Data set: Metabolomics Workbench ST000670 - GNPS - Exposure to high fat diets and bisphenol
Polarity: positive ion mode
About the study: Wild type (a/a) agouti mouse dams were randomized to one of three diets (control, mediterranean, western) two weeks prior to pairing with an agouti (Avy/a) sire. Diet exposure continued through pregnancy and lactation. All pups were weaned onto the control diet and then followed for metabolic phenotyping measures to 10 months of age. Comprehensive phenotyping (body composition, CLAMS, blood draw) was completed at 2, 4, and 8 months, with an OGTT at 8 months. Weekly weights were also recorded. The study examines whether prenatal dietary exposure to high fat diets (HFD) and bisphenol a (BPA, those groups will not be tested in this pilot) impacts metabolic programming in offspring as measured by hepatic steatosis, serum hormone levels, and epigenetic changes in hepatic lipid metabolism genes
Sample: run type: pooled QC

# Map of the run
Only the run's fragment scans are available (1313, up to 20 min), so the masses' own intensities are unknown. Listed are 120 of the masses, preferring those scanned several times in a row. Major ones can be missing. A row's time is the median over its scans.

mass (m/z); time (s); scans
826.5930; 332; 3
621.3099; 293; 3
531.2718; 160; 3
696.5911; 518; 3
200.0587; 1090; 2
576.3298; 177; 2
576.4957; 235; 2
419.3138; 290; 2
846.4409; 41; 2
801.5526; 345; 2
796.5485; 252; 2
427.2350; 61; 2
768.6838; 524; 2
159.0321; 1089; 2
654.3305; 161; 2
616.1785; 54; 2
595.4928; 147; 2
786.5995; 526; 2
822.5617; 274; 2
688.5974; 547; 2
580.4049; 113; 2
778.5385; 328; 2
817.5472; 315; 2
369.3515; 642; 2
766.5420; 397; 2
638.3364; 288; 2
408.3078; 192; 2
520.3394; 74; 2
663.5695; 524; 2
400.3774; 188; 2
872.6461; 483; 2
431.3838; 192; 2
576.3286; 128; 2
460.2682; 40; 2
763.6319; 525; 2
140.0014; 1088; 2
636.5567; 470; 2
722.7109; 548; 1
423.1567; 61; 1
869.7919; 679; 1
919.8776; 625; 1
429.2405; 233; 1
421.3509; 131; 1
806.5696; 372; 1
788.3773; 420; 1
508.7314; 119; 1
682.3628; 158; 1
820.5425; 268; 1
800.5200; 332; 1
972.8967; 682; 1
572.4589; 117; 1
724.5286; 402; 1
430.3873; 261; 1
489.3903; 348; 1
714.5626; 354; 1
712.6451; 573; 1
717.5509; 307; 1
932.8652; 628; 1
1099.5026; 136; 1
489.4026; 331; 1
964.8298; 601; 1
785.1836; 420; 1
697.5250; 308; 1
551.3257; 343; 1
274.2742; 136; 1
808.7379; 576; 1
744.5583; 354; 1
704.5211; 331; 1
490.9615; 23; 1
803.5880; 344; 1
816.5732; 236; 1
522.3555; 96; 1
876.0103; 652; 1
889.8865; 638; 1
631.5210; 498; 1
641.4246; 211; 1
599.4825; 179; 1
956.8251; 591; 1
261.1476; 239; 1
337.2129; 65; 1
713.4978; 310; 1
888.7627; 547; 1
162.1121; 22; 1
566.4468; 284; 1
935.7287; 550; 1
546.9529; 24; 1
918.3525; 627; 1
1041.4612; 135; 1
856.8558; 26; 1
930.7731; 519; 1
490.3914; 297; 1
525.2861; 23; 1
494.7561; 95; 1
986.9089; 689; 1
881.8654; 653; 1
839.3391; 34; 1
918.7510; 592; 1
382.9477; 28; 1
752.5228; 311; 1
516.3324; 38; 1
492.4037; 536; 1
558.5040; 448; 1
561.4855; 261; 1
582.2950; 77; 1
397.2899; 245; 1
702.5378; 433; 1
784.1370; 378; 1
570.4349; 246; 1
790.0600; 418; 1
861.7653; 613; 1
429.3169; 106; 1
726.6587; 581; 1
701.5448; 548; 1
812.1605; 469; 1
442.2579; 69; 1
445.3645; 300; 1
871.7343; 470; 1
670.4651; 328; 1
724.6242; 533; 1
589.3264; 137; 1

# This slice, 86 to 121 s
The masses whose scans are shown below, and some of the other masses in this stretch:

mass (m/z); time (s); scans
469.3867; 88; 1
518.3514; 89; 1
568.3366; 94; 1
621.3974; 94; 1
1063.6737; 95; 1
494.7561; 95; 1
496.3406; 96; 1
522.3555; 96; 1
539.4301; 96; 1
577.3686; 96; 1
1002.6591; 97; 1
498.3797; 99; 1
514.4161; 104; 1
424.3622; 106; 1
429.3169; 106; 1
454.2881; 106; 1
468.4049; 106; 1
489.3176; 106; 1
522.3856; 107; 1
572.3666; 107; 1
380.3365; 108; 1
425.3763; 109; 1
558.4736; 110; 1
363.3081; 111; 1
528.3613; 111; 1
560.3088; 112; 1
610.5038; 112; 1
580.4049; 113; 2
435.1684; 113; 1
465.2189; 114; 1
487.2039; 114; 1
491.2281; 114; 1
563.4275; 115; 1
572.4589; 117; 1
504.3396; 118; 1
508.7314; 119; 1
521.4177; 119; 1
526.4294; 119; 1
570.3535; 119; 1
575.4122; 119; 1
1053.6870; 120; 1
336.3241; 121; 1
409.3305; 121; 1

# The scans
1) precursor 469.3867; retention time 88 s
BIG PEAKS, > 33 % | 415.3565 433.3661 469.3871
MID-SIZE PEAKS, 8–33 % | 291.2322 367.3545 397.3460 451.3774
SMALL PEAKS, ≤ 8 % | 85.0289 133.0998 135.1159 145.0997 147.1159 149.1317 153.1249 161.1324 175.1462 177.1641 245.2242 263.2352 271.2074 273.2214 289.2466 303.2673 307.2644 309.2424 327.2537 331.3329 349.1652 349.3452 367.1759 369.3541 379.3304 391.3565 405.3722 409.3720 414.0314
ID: Ion C28H53O5+, likely [M+H]+ of C28H52O5; structure open.
Annotated peaks: 309.2424: C19H33O3+ (C9H20O2 lost); 327.2537: C19H35O4+ (C9H18O lost); 349.3452: C24H45O+ (C4H8O4 lost); 391.3565: C26H47O2+ (C2H6O3 lost); 397.3460: C28H45O+; 405.3722: C27H49O2+ (CH2O2 + H2O lost); 415.3565: C28H47O2+ (3 H2O lost); 433.3661: C28H49O3+ (2 H2O lost); 451.3774: C28H51O4+ (H2O lost); 469.3871: C28H53O5+ (precursor)

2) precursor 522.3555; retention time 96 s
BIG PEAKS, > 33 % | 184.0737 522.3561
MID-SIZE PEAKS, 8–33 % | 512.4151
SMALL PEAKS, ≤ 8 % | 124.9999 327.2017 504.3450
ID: Composition C26H53NO7P+; not identified further. Class: Glycerophospholipids.
Annotated peaks: 184.0737: C5H15NO4P+; 504.3450: C26H51NO6P+ (H2O lost); 522.3561: C26H53NO7P+ (precursor)

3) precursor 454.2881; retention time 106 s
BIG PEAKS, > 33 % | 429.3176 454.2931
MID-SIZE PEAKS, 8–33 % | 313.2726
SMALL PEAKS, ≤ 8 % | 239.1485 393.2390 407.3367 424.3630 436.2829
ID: Composition C21H45NO7P+; not identified further. Much of the strong signal is not assigned to this ion.

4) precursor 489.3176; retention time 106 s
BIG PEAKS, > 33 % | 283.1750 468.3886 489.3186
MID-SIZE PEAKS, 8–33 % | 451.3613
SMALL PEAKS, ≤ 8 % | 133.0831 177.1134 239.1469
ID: Tentative composition C24H50KO7+. Another ion of the same compound would help confirm this.

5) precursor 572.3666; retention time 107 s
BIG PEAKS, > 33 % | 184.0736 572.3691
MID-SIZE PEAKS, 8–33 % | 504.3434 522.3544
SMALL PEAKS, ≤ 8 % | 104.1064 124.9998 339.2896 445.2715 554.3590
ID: Tentative composition C30H55NO7P+. A better scan would help confirm this.
Annotated peaks: 124.9998: C2H6O4P+; 184.0736: C5H15NO4P+; 339.2896: C21H39O3+; 504.3434: C26H51NO6P+ (C4H4O lost); 522.3544: C26H53NO7P+ (C4H2 lost); 554.3590: C30H53NO6P+ (H2O lost); 572.3691: C30H55NO7P+ (precursor)

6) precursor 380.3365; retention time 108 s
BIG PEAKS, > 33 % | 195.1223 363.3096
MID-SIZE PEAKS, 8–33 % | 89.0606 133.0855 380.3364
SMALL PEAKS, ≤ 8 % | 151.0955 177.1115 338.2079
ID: [M+NH4]+ of C20H42O5; probably 3,6,9,12-Tetraoxatetracosan-1-ol, CCCCCCCCCCCCOCCOCCOCCOCCO or a near isomer. Class: Organooxygen compounds.
Annotated peaks: 151.0955: C6H15O4+; 195.1223: C8H19O5+ (C12H27N lost); 363.3096: C20H43O5+ (NH3 lost); 380.3364: C20H46NO5+ (precursor)

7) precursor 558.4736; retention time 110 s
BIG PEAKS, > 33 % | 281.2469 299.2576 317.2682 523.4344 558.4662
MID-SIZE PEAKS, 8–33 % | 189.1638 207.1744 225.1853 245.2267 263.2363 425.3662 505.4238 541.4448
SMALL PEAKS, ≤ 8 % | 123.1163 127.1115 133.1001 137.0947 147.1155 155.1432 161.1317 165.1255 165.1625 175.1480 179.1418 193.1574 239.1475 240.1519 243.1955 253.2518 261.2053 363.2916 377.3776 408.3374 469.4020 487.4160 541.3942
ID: Tentative composition C32H64NO6+.
Annotated peaks: 189.1638: C14H21+; 207.1744: C14H23O+; 225.1853: C14H25O2+; 239.1475: C10H23O6+; 245.2267: C18H29+; 261.2053: C14H29O4+; 263.2363: C18H31O+; 281.2469: C18H33O2+; 299.2576: C18H35O3+; 317.2682: C18H37O4+; 425.3662: C29H47NO+•; 487.4160: C32H55O3+; 505.4238: C32H57O4+ (2 H2O + NH3 lost); 523.4344: C32H59O5+ (H2O + NH3 lost); 541.4448: C32H61O6+ (NH3 lost)

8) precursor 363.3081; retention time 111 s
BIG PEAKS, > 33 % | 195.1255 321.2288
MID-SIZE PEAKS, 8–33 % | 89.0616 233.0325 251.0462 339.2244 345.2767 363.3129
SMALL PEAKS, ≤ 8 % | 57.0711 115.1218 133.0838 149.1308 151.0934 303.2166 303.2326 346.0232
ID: Appears at about the same time as scan 6, and together they fit one molecule, C20H42O5, as [M+NH4]+ there and [M+H]+ here. So this ion is probably C20H43O5+.

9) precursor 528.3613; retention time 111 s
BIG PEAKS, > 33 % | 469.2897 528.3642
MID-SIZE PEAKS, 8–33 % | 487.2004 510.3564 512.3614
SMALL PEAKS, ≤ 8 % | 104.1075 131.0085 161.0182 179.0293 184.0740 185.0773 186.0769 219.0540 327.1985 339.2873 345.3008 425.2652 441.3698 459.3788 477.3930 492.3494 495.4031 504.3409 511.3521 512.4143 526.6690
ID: Mass differences fit C3H9N to 469.2897. By mass alone: 104.1075 C5H14NO+. No formula scored well. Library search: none.

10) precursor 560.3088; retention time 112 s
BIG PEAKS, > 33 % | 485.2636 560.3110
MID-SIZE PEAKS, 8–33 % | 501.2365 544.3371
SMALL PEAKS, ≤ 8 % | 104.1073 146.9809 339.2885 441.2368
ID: Mass differences fit C3H9N to 501.2365. By mass alone: 104.1073 C5H14NO+. No formula scored well. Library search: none.

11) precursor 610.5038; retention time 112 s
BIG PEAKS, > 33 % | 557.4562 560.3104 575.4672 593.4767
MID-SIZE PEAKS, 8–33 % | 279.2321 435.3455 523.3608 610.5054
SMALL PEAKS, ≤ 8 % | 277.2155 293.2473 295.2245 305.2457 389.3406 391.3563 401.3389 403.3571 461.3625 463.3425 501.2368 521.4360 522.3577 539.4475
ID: Ion C36H68NO6+, likely [M+NH4]+ of C36H64O6; structure open.
Annotated peaks: 277.2155: C18H29O2+; 279.2321: C18H31O2+; 389.3406: C26H45O2+; 403.3571: C27H47O2+; 435.3455: C27H47O4+ (C9H21NO2 lost); 521.4360: C36H57O2+; 539.4475: C36H59O3+; 557.4562: C36H61O4+ (2 H2O + NH3 lost); 575.4672: C36H63O5+ (H2O + NH3 lost); 593.4767: C36H65O6+ (NH3 lost); 610.5054: C36H68NO6+ (precursor)

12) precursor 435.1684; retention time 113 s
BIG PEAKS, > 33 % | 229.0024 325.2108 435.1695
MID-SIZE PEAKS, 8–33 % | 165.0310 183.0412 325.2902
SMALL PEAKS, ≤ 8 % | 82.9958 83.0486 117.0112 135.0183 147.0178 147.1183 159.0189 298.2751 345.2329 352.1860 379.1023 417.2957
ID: Tentative composition C19H33O7P2+. A better scan would help confirm this.

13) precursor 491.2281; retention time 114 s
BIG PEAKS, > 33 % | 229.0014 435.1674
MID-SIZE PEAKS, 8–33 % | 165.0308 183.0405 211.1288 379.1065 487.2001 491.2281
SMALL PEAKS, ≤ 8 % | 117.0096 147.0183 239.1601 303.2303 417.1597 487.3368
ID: Tentative composition C23H41O7P2+.
Annotated peaks: 165.0308: C5H10O4P+; 229.0014: C5H11O6P2+; 379.1065: C15H25O7P2+ (C8H16 lost); 417.1597: C19H31O6P2+ (C4H10O lost); 435.1674: C19H33O7P2+ (C4H8 lost); 491.2281: C23H41O7P2+ (precursor)

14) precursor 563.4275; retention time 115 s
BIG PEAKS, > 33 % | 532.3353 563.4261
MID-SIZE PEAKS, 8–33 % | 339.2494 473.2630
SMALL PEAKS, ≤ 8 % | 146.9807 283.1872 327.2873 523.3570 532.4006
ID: Tentative composition C32H60NaO6+. Another ion of the same compound would help confirm this.

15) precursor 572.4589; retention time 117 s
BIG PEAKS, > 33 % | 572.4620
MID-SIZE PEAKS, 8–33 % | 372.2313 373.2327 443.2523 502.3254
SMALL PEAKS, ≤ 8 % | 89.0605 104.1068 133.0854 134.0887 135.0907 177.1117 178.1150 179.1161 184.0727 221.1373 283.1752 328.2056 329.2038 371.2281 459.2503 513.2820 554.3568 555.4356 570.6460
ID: Mass differences fit NH3 to 555.4356. By mass alone: 89.0605 C4H9O2+. No formula scored well. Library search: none.

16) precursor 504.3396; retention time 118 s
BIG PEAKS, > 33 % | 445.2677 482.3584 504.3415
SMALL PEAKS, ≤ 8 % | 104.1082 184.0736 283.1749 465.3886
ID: Tentative composition C24H52NNaO6P+.

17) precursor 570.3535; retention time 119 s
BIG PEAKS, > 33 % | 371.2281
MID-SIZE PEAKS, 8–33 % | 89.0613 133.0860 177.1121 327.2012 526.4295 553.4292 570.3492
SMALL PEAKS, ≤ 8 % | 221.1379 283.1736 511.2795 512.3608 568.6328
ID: Composition C28H54NNaO7P+; not identified further. Another ion of the same compound would help confirm this.

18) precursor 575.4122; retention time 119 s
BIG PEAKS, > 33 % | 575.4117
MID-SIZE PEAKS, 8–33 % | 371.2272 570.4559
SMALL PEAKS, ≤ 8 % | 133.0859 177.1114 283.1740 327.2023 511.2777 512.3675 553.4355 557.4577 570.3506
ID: Composition C29H60NaO9+; not identified further. Another ion of the same compound would help confirm this.

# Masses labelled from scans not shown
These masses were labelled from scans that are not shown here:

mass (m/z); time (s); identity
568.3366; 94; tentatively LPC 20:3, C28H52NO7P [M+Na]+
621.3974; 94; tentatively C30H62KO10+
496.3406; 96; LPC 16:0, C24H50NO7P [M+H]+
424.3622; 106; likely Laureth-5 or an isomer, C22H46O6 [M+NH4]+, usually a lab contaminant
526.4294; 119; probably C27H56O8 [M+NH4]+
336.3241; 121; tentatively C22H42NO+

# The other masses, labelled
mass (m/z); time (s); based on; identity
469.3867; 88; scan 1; probably C28H52O5 [M+H]+
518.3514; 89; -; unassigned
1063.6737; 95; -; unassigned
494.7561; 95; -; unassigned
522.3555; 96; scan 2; C26H53NO7P+
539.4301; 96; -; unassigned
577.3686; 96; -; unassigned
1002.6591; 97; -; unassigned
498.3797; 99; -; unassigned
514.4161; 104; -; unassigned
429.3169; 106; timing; probably [M+Na]+ of the molecule that gives 424.3622 (likely Laureth-5 or an isomer), usually a lab contaminant
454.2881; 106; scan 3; probably C21H45NO7P+ (the spectrum may be mixed)
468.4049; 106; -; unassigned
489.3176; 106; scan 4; tentatively C24H50KO7+
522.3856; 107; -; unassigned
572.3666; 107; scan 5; tentatively C30H55NO7P+
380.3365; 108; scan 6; likely 3,6,9,12-Tetraoxatetracosan-1-ol or an isomer, C20H42O5 [M+NH4]+, usually a lab contaminant
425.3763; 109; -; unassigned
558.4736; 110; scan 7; tentatively C32H64NO6+
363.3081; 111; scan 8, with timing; probably [M+H]+ of the molecule that gives 380.3365 (likely 3,6,9,12-Tetraoxatetracosan-1-ol or an isomer), usually a lab contaminant
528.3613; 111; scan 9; unassigned
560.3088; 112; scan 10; unassigned
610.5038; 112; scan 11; probably C36H64O6 [M+NH4]+
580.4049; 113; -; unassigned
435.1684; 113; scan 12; tentatively C19H33O7P2+
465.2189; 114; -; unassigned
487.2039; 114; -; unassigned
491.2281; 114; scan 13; tentatively C23H41O7P2+
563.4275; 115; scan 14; tentatively C32H60NaO6+
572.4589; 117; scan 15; unassigned
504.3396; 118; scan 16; tentatively C24H52NNaO6P+
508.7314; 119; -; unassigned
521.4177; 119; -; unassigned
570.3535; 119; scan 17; probably C28H54NNaO7P+
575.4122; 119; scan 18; probably C29H60NaO9+
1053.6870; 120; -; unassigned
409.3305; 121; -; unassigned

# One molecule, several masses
- At 106 s, 2 masses probably come from one molecule, likely Laureth-5 or an isomer (C22H46O6), usually a lab contaminant: 424.3622 [M+NH4]+ and 429.3169 [M+Na]+.
- At 108 s, 2 masses probably come from one molecule, likely 3,6,9,12-Tetraoxatetracosan-1-ol or an isomer (C20H42O5), usually a lab contaminant: 380.3365 [M+NH4]+ and 363.3081 [M+H]+.